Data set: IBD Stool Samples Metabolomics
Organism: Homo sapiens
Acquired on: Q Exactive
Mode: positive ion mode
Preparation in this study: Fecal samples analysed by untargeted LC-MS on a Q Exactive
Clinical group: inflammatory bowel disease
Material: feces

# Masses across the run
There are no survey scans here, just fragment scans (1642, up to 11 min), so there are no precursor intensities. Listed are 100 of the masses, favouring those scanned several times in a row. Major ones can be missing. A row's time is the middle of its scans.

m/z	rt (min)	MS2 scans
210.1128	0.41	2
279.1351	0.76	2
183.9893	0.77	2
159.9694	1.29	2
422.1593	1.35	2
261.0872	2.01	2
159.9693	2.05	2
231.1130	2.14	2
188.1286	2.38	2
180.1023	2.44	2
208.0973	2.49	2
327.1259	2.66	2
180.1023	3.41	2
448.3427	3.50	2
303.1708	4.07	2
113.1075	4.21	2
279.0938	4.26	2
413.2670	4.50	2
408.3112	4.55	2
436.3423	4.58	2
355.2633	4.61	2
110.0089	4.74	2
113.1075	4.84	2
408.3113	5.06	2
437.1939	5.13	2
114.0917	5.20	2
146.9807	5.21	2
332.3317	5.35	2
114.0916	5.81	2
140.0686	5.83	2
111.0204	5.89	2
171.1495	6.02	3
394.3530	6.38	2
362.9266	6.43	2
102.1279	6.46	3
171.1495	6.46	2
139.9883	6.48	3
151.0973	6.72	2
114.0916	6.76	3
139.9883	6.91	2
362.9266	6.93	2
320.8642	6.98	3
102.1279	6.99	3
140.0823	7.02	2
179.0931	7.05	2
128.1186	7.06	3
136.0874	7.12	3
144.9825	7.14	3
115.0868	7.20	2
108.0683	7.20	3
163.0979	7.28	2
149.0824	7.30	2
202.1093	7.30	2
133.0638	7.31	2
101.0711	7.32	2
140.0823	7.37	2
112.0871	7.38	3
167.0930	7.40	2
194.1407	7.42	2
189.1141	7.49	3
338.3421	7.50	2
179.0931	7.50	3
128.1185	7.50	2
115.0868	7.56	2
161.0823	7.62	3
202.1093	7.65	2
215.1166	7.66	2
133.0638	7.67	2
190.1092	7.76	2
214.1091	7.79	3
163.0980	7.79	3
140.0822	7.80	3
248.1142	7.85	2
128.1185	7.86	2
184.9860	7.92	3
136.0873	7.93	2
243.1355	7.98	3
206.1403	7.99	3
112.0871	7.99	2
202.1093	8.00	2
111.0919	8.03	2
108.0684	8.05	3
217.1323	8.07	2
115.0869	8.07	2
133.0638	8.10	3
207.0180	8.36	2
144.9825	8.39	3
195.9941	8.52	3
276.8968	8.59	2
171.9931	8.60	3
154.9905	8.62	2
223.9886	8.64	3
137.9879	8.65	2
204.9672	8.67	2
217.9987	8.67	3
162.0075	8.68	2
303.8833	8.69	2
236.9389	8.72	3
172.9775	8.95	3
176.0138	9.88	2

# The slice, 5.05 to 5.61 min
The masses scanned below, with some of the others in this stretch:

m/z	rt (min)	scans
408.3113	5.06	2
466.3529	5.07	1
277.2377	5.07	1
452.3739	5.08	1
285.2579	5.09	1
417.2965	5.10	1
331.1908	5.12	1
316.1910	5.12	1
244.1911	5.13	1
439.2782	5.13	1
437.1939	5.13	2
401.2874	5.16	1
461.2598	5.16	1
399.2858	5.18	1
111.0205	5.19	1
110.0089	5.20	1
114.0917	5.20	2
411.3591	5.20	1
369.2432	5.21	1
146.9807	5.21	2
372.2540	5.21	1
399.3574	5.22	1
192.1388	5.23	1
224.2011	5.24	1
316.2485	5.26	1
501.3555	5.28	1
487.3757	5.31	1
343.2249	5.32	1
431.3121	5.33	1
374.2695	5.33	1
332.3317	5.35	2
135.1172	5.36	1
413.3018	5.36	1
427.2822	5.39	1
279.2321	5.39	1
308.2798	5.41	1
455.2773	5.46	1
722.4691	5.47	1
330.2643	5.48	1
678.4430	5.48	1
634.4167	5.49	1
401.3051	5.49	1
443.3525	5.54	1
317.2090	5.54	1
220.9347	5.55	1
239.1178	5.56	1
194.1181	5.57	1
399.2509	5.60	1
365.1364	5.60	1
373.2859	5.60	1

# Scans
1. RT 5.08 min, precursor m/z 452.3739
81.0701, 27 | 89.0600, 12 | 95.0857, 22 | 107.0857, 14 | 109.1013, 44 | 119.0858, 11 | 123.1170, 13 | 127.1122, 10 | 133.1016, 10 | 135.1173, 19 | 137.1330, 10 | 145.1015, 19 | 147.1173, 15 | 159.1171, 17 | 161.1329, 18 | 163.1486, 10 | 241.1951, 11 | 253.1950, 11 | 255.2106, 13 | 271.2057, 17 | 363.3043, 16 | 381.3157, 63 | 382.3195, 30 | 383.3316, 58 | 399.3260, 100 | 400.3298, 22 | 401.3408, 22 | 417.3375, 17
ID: Likely formula C27H46O4 ([M+NH4]+, ion C27H50NO4+). Likely class: Steroids and steroid derivatives.
Peak formulas, by exact mass:
- 81.0701: C6H9+
- 95.0857: C7H11+
- 107.0857: C8H11+
- 109.1013: C8H13+
- 119.0858: C9H11+
- 123.1170: C9H15+
- 127.1122: C8H15O+
- 133.1016: C10H13+
- 135.1173: C10H15+
- 137.1330: C10H17+
- 145.1015: C11H13+
- 147.1173: C11H15+
- 159.1171: C12H15+
- 161.1329: C12H17+
- 163.1486: C12H19+
- 241.1951: C18H25+
- 363.3043: C27H39+
- 381.3157: C27H41O+
- 399.3260: C27H43O2+
- 417.3375: C27H45O3+

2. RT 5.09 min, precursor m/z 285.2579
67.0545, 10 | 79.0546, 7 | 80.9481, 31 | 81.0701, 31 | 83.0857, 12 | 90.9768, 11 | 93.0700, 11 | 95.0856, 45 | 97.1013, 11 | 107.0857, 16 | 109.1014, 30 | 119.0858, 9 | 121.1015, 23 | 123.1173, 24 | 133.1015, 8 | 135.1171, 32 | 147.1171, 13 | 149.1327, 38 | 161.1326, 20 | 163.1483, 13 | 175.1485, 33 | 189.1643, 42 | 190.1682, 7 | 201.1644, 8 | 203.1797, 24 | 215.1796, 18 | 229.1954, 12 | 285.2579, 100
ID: Composition C21H33+; not identified further. Likely class: Steroids and steroid derivatives.
Peak formulas, by exact mass:
- 67.0545: C5H7+
- 79.0546: C6H7+
- 81.0701: C6H9+
- 83.0857: C6H11+
- 93.0700: C7H9+
- 95.0856: C7H11+
- 97.1013: C7H13+
- 107.0857: C8H11+
- 109.1014: C8H13+
- 119.0858: C9H11+
- 121.1015: C9H13+
- 123.1173: C9H15+
- 133.1015: C10H13+
- 135.1171: C10H15+
- 147.1171: C11H15+
- 149.1327: C11H17+
- 161.1326: C12H17+
- 163.1483: C12H19+
- 175.1485: C13H19+
- 189.1643: C14H21+
- 201.1644: C15H21+
- 203.1797: C15H23+
- 215.1796: C16H23+
- 229.1954: C17H25+
- 285.2579: C21H33+ (precursor)
Structure candidates, most likely first:
- pregnanediol, CC(O)C1CCC2C3CCC4CC(O)CCC4(C)C3CCC12C as [M+H-2H2O]+, p=45%
- 5alpha-pregnene-3beta-ol, C=CC1CCC2C3CCC4CC(O)CCC4(C)C3CCC12C as [M+H-H2O]+, p=4%
- something else, p=51%

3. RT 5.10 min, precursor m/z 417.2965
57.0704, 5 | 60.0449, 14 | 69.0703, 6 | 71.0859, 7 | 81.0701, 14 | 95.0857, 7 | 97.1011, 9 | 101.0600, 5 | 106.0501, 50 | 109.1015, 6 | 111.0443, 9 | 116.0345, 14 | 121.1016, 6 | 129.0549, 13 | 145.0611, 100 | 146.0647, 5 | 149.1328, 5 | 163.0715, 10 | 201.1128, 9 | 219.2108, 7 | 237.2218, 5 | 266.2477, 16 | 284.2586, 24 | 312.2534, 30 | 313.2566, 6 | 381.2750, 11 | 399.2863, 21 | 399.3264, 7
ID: Likely formula C21H40N2O6 ([M+H]+, ion C21H41N2O6+). Likely class: Carboxylic acids and derivatives.
Peak formulas, by exact mass:
- 57.0704: C4H9+
- 60.0449: C2H6NO+
- 69.0703: C5H9+
- 71.0859: C5H11+
- 81.0701: C6H9+
- 95.0857: C7H11+
- 97.1011: C7H13+
- 101.0600: C5H9O2+
- 106.0501: C3H8NO3+
- 109.1015: C8H13+
- 111.0443: C6H7O2+
- 116.0345: C4H6NO3+
- 121.1016: C9H13+
- 129.0549: C6H9O3+
- 145.0611: C5H9N2O3+
- 149.1328: C11H17+
- 163.0715: C5H11N2O4+
- 201.1128: C10H17O4+
- 219.2108: C16H27+
- 237.2218: C16H29O+
- 266.2477: C17H32NO+
- 284.2586: C17H34NO2+
- 312.2534: C18H34NO3+
- 381.2750: C21H37N2O4+
- 399.2863: C21H39N2O5+
Structure candidates for C21H40N2O6 [M+H]+, most likely first:
- CCCCCCCCCCCCCC(O)CC(=O)NCC(=O)NC(CO)C(=O)O (in silico), p=15%
- CC(C)CCCCCCCCCCC(O)CC(=O)NCC(=O)NC(CO)C(=O)O (in silico), p=6%
- something else, p=79%

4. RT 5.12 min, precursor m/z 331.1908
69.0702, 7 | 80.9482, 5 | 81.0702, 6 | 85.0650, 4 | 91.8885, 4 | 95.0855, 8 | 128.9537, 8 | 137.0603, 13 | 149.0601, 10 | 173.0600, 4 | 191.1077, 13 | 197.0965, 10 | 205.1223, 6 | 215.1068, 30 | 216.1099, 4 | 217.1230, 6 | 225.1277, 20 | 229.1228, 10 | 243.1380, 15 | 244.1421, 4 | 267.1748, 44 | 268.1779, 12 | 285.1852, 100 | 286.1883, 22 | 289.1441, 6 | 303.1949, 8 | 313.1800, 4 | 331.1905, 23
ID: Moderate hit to carnosol, CC(C)c1cc2c(c(O)c1O)C13CCCC(C)(C)C1CC2OC3=O; C20H26O4 as [M+H]+. The formula is firmer than the structure.
Peak formulas, by exact mass:
- 173.0600: C11H9O2+
- 191.1077: C12H15O2+
- 197.0965: C14H13O+
- 205.1223: C13H17O2+
- 215.1068: C14H15O2+
- 217.1230: C14H17O2+
- 225.1277: C16H17O+
- 229.1228: C15H17O2+
- 243.1380: C16H19O2+
- 267.1748: C19H23O+
- 285.1852: C19H25O2+
- 289.1441: C17H21O4+
- 313.1800: C20H25O3+
- 331.1905: C20H27O4+ (precursor)

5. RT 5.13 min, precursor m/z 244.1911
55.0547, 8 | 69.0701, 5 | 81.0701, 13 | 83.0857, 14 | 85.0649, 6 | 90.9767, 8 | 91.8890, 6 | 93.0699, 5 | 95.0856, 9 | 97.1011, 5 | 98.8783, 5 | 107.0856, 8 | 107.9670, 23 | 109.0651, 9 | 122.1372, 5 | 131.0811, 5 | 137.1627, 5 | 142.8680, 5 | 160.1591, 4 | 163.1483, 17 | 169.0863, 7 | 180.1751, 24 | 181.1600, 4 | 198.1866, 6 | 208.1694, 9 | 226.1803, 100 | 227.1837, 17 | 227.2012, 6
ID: Likely formula C13H25NO3 ([M+H]+, ion C13H26NO3+). Likely class: Fatty Acyls.
Peak formulas, by exact mass:
- 55.0547: C4H7+
- 69.0701: C5H9+
- 81.0701: C6H9+
- 83.0857: C6H11+
- 85.0649: C5H9O+
- 93.0699: C7H9+
- 95.0856: C7H11+
- 97.1011: C7H13+
- 107.0856: C8H11+
- 109.0651: C7H9O+
- 163.1483: C12H19+
- 180.1751: C12H22N+
- 181.1600: C12H21O+
- 198.1866: C12H24NO+
- 208.1694: C13H22NO+
- 226.1803: C13H24NO2+
Structure candidates for C13H25NO3 [M+H]+, most likely first:
- 13-amino-13-oxotridecanoic acid, NC(=O)CCCCCCCCCCCC(=O)O (in silico), p=13%
- N-Undecanoylglycine, CCCCCCCCCCC(=O)NCC(=O)O, p=5%
- something else, p=82%

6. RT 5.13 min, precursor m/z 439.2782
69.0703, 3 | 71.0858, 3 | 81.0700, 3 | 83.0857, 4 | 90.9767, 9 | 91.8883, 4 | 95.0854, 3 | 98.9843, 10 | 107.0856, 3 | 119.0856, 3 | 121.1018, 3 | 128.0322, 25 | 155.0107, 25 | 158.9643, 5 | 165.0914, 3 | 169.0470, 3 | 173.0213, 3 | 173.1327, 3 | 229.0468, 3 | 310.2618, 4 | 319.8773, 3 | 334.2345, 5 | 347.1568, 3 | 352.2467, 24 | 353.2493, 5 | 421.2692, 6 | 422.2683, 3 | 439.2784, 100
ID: Appears at about the same time as scan 3, and the two masses fit one molecule, C21H40N2O6, as [M+H]+ there and [M+Na]+ here. The ion is then C21H40N2NaO6+.
Peak formulas, by exact mass:
- 69.0703: C5H9+
- 71.0858: C5H11+
- 81.0700: C6H9+
- 83.0857: C6H11+
- 95.0854: C7H11+
- 107.0856: C8H11+
- 119.0856: C9H11+
- 121.1018: C9H13+
- 128.0322: C3H7NNaO3+
- 165.0914: C10H13O2+
- 169.0470: C6H10NaO4+
- 173.1327: C13H17+
- 352.2467: C18H35NNaO4+
- 421.2692: C21H38N2NaO5+
- 439.2784: C21H40N2NaO6+ (precursor)

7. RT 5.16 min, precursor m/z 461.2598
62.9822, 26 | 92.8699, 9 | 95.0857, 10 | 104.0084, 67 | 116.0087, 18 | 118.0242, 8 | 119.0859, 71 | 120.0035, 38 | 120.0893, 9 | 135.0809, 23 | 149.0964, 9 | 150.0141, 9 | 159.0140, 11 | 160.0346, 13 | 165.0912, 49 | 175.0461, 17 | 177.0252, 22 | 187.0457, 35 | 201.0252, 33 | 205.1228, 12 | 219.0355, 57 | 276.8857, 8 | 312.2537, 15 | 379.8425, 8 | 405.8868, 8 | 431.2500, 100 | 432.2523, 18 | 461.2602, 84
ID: Appears at about the same time as scan 3, and together they fit one molecule, C21H40N2O6, as [M+H]+ there and [M+2Na-H]+ here. Going by this scan only: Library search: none. No confident formula. Neutral losses: CH2O to 431.2500. Fragments with one fitting formula: 165.0912 C10H13O2+, 149.0964 C10H13O+, 135.0809 C9H11O+, 119.0859 C9H11+, 95.0857 C7H11+.

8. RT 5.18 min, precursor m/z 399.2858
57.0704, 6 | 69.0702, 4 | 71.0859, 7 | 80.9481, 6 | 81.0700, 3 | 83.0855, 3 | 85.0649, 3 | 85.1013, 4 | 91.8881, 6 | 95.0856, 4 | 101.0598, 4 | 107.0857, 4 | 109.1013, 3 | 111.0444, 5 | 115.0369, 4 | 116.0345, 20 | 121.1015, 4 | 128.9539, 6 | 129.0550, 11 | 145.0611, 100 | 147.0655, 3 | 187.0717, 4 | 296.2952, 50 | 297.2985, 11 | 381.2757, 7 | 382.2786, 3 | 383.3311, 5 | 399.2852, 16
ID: Comes out with scan 3, and the two masses fit one molecule, C21H40N2O6, as [M+H]+ there and [M+H-H2O]+ here. That would make the ion C21H39N2O5+.
Peak formulas, by exact mass:
- 57.0704: C4H9+
- 71.0859: C5H11+
- 85.1013: C6H13+
- 95.0856: C7H11+
- 101.0598: C5H9O2+
- 107.0857: C8H11+
- 111.0444: C6H7O2+
- 116.0345: C4H6NO3+
- 129.0550: C6H9O3+
- 145.0611: C5H9N2O3+
- 187.0717: C7H11N2O4+
- 296.2952: C19H38NO+
- 381.2757: C21H37N2O4+
- 399.2852: C21H39N2O5+ (precursor)

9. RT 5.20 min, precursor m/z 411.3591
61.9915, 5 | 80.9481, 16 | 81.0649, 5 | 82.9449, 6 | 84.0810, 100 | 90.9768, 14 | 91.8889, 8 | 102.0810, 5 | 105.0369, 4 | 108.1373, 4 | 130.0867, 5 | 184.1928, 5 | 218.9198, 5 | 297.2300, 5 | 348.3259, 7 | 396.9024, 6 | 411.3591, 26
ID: Likely formula C24H46N2O3 ([M+H]+, ion C24H47N2O3+). Likely class: Carboxylic acids and derivatives. This scan alone may not settle the call.
Peak formulas, by exact mass:
- 84.0810: C5H10N+
- 130.0867: C6H12NO2+
- 348.3259: C23H42NO+
- 411.3591: C24H47N2O3+ (precursor)

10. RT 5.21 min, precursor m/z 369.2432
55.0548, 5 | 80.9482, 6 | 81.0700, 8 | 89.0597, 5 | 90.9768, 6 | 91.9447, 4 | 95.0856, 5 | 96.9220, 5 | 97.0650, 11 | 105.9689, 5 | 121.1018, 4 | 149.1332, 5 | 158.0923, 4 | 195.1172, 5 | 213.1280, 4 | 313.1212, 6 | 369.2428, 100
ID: Tentative composition C24H33O3+. This scan alone may not settle the call.
Peak formulas, by exact mass:
- 55.0548: C4H7+
- 81.0700: C6H9+
- 95.0856: C7H11+
- 97.0650: C6H9O+
- 121.1018: C9H13+
- 149.1332: C11H17+
- 195.1172: C15H15+
- 213.1280: C15H17O+
- 369.2428: C24H33O3+ (precursor)

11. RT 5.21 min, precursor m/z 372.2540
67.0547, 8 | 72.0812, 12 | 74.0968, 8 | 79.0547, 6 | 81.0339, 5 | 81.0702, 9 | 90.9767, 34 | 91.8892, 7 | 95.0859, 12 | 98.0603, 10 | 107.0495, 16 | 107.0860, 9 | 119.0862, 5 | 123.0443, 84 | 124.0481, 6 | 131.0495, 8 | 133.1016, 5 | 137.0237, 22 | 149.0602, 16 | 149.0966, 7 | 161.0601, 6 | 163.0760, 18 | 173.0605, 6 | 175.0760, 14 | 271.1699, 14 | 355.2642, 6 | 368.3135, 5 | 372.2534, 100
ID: Likely formula C23H33NO3 ([M+H]+, ion C23H34NO3+).
Peak formulas, by exact mass:
- 67.0547: C5H7+
- 72.0812: C4H10N+
- 74.0968: C4H12N+
- 79.0547: C6H7+
- 81.0339: C5H5O+
- 81.0702: C6H9+
- 95.0859: C7H11+
- 98.0603: C5H8NO+
- 107.0495: C7H7O+
- 107.0860: C8H11+
- 119.0862: C9H11+
- 123.0443: C7H7O2+
- 131.0495: C9H7O+
- 133.1016: C10H13+
- 137.0237: C7H5O3+
- 149.0602: C9H9O2+
- 149.0966: C10H13O+
- 161.0601: C10H9O2+
- 163.0760: C10H11O2+
- 173.0605: C11H9O2+
- 175.0760: C11H11O2+
- 271.1699: C18H23O2+
- 372.2534: C23H34NO3+ (precursor)
Structure candidates for C23H33NO3 [M+H]+, most likely first:
- CC(C)CNC(=O)C=CC=CCCCCCCC=Cc1ccc(O)c(O)c1 (in silico), p=18%
- CC(C)CNC(=O)C=CCCCCCCCC=Cc1ccc2c(c1)OCO2, p=3%
- something else, p=79%

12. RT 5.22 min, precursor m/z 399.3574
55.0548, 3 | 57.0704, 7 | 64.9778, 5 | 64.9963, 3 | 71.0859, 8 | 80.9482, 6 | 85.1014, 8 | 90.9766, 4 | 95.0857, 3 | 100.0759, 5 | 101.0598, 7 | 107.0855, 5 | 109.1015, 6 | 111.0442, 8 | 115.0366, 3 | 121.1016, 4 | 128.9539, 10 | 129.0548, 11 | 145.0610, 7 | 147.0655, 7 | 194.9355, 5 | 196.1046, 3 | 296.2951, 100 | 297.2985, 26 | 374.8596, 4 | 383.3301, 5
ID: Likely pendecamaine, CCCCCCCCCCCCCCCC(=O)NCCC[N+](C)(C)CC(=O)[O-] or a close isomer (C23H46N2O3, [M+H]+). Likely class: Carboxylic acids and derivatives.
Peak formulas, by exact mass:
- 57.0704: C4H9+
- 71.0859: C5H11+
- 85.1014: C6H13+
- 100.0759: C5H10NO+
- 101.0598: C5H9O2+
- 107.0855: C8H11+
- 109.1015: C8H13+
- 111.0442: C6H7O2+
- 129.0548: C6H9O3+
- 145.0610: C5H9N2O3+
- 296.2951: C19H38NO+

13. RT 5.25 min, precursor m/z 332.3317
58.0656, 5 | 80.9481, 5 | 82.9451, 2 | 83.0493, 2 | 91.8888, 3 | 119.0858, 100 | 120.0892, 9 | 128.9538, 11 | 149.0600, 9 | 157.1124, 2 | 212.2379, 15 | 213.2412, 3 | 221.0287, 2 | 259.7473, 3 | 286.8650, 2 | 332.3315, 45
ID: Composition C23H42N+; not identified further. This scan alone may not settle the call.
Peak formulas, by exact mass:
- 58.0656: C3H8N+
- 119.0858: C9H11+
- 212.2379: C14H30N+
- 332.3315: C23H42N+ (precursor)

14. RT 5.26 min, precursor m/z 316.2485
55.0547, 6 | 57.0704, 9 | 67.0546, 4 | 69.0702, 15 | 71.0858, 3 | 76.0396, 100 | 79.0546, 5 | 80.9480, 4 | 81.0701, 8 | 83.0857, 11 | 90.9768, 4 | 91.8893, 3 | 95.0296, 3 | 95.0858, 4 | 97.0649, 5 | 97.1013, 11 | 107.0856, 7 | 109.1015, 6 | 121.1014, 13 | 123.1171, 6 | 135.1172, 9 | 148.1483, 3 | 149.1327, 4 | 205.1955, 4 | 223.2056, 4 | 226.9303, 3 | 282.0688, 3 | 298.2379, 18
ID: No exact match. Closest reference: 3-hydroxyhexadecanoyl glycine, CCCCCCCCCCCCCC(O)CC(=O)NCC(=O)O ([M+H]+ 330.2639), shifted by -14.0157 (-CH2). Formula C17H33NO4, [M+H]+. Most simply one CH2 fewer (demethylated form or lower homolog), position undetermined. The formula is firmer than the structure.
Peak formulas, by exact mass:
- 55.0547: C4H7+
- 57.0704: C4H9+
- 67.0546: C5H7+
- 69.0702: C5H9+
- 71.0858: C5H11+
- 76.0396: C2H6NO2+
- 79.0546: C6H7+
- 81.0701: C6H9+
- 83.0857: C6H11+
- 95.0858: C7H11+
- 97.0649: C6H9O+
- 97.1013: C7H13+
- 107.0856: C8H11+
- 109.1015: C8H13+
- 121.1014: C9H13+
- 123.1171: C9H15+
- 135.1172: C10H15+
- 149.1327: C11H17+
- 205.1955: C15H25+
- 223.2056: C15H27O+
- 298.2379: C17H32NO3+

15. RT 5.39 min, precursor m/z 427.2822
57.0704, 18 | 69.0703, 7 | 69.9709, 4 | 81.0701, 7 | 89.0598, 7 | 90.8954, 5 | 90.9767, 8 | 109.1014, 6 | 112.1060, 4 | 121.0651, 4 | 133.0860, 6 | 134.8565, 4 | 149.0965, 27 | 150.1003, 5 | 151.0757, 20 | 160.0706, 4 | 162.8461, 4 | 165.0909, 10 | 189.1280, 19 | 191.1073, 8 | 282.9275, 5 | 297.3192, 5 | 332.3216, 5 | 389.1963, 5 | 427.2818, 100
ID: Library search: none. Tentative formulas, best first: C20H44O7P+ 0.36. Fragments with one fitting formula: 151.0757 C9H11O2+, 149.0965 C10H13O+, 133.0860 C6H13O3+, 121.0651 C8H9O+, 109.1014 C8H13+, 89.0598 C4H9O2+, 81.0701 C6H9+, 69.0703 C5H9+, 57.0704 C4H9+.

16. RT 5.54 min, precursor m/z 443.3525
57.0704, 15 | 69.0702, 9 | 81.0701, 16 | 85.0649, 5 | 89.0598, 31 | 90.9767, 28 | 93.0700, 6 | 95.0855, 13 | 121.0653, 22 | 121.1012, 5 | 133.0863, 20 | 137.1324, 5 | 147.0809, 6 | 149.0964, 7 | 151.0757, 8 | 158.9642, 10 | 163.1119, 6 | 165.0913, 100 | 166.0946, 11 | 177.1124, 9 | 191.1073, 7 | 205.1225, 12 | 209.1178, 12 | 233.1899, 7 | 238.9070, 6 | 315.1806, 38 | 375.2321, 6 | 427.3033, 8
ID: Likely formula C29H46O3 ([M+H]+, ion C29H47O3+).
Peak formulas, by exact mass:
- 57.0704: C4H9+
- 69.0702: C5H9+
- 81.0701: C6H9+
- 85.0649: C5H9O+
- 93.0700: C7H9+
- 95.0855: C7H11+
- 121.0653: C8H9O+
- 121.1012: C9H13+
- 137.1324: C10H17+
- 147.0809: C10H11O+
- 149.0964: C10H13O+
- 151.0757: C9H11O2+
- 163.1119: C11H15O+
- 165.0913: C10H13O2+
- 191.1073: C12H15O2+
- 205.1225: C13H17O2+
- 209.1178: C12H17O3+
- 233.1899: C16H25O+
Structure candidates for C29H46O3 [M+H]+, most likely first:
- CC(C)=CCCC(C)=CCCC(C)=CCCC(C)(O)CCc1c(C)c(O)c(C)c(C)c1O, p=17%
- CC(C)=CCCC(C)=CCCC(C)=CCCC(C)(O)CCc1c(C)c(C)c(O)c(O)c1C, p=5%
- something else, p=78%

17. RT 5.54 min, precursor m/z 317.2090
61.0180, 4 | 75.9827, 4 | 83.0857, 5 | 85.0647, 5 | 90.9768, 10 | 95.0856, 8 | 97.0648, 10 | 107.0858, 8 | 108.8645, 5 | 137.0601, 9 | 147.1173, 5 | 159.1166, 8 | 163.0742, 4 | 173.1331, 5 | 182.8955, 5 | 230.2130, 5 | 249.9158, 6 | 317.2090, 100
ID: Likely formula C18H30O3 ([M+Na]+, ion C18H30NaO3+). This scan alone may not settle the call.
Peak formulas, by exact mass:
- 83.0857: C6H11+
- 85.0647: C5H9O+
- 95.0856: C7H11+
- 97.0648: C6H9O+
- 107.0858: C8H11+
- 137.0601: C8H9O2+
- 147.1173: C11H15+
- 159.1166: C12H15+
- 163.0742: C8H12NaO2+
- 173.1331: C13H17+
- 317.2090: C18H30NaO3+ (precursor)

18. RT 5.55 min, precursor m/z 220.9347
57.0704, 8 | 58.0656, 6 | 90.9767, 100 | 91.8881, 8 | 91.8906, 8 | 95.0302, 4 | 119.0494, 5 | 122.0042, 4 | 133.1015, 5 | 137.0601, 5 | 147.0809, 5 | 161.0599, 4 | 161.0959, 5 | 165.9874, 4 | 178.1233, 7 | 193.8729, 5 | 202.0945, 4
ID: Reads as inorganic or metal-containing ion. This scan alone may not settle the call.

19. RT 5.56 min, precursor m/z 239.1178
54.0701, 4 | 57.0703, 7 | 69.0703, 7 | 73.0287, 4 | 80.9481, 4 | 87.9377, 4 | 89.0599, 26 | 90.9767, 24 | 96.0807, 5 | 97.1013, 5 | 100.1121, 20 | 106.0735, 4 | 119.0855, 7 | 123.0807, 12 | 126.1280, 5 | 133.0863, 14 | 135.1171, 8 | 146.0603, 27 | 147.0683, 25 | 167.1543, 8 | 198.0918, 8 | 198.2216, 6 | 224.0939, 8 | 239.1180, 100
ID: Tentative composition C15H15N2O+. This scan alone may not settle the call.

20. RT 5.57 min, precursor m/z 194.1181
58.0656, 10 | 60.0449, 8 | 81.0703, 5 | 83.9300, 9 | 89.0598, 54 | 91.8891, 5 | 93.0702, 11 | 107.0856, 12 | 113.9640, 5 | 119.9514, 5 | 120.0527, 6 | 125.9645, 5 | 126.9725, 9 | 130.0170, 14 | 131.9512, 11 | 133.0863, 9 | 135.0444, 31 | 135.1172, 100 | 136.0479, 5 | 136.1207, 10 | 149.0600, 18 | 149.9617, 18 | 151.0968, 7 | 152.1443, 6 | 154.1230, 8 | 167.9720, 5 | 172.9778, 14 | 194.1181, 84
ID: Tentative composition C11H16NO2+.
Peak formulas, by exact mass:
- 58.0656: C3H8N+
- 60.0449: C2H6NO+
- 81.0703: C6H9+
- 93.0702: C7H9+
- 107.0856: C8H11+
- 135.0444: C8H7O2+
- 135.1172: C10H15+
- 149.0600: C9H9O2+
- 194.1181: C11H16NO2+ (precursor)

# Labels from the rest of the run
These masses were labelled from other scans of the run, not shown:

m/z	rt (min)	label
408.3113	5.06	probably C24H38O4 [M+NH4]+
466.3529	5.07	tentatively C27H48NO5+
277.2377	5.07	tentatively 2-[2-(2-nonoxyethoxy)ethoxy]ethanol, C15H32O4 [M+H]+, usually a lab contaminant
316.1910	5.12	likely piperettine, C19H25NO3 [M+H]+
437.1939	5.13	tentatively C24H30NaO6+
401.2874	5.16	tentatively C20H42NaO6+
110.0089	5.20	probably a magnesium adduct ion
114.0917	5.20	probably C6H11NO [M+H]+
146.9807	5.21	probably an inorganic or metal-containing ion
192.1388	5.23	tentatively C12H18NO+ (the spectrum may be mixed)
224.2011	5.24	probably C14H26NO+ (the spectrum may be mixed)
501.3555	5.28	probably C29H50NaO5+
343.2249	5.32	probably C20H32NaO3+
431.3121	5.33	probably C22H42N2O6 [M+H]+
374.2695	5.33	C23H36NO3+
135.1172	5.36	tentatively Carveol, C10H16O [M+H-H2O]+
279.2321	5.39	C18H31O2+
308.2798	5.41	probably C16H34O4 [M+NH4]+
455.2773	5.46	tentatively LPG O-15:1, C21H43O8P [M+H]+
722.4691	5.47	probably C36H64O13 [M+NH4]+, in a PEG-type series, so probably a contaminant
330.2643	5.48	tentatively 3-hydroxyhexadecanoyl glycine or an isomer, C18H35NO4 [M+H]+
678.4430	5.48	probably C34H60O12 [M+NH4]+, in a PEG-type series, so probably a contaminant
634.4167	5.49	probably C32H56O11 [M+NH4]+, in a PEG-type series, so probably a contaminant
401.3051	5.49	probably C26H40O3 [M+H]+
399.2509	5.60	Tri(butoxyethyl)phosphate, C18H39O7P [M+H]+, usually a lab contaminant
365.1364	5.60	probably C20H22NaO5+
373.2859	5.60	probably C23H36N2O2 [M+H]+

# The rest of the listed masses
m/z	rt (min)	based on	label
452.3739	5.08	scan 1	probably C27H46O4 [M+NH4]+
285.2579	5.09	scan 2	C21H33+
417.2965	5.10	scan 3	probably C21H40N2O6 [M+H]+
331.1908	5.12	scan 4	tentatively carnosol or an isomer, C20H26O4 [M+H]+
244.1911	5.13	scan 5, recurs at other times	probably C13H25NO3 [M+H]+ (perhaps background, or a peak's tail)
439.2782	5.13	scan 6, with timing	probably [M+Na]+ of the molecule that gives 417.2965 (C21H40N2O6)
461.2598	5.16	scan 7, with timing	probably [M+2Na-H]+ of the molecule that gives 417.2965 (C21H40N2O6)
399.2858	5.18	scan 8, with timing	probably [M+H-H2O]+ of the molecule that gives 417.2965 (C21H40N2O6)
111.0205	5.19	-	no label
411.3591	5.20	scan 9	probably C24H46N2O3 [M+H]+
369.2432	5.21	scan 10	tentatively C24H33O3+
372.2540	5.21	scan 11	probably C23H33NO3 [M+H]+
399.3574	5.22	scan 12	likely pendecamaine or an isomer, C23H46N2O3 [M+H]+, usually a lab contaminant
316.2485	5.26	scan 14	probably C17H33NO4 [M+H]+
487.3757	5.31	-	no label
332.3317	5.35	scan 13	probably C23H42N+
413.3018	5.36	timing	probably [M+H-H2O]+ of the molecule that gives 431.3121 (C22H42N2O6)
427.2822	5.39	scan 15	no label
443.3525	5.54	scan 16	probably C29H46O3 [M+H]+
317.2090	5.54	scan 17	probably C18H30O3 [M+Na]+
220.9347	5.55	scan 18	probably an inorganic or metal-containing ion
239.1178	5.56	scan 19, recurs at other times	tentatively C15H15N2O+ (perhaps background, or a peak's tail)
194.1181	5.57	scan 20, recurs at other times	tentatively C11H16NO2+ (perhaps background, or a peak's tail)

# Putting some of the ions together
- At 5.10 min, 4 masses probably come from one molecule, C21H40N2O6: 417.2965 [M+H]+, 439.2782 [M+Na]+, 399.2858 [M+H-H2O]+ and 461.2598 [M+2Na-H]+.
- At 5.33 min, 2 masses probably come from one molecule, C22H42N2O6: 431.3121 [M+H]+ and 413.3018 [M+H-H2O]+.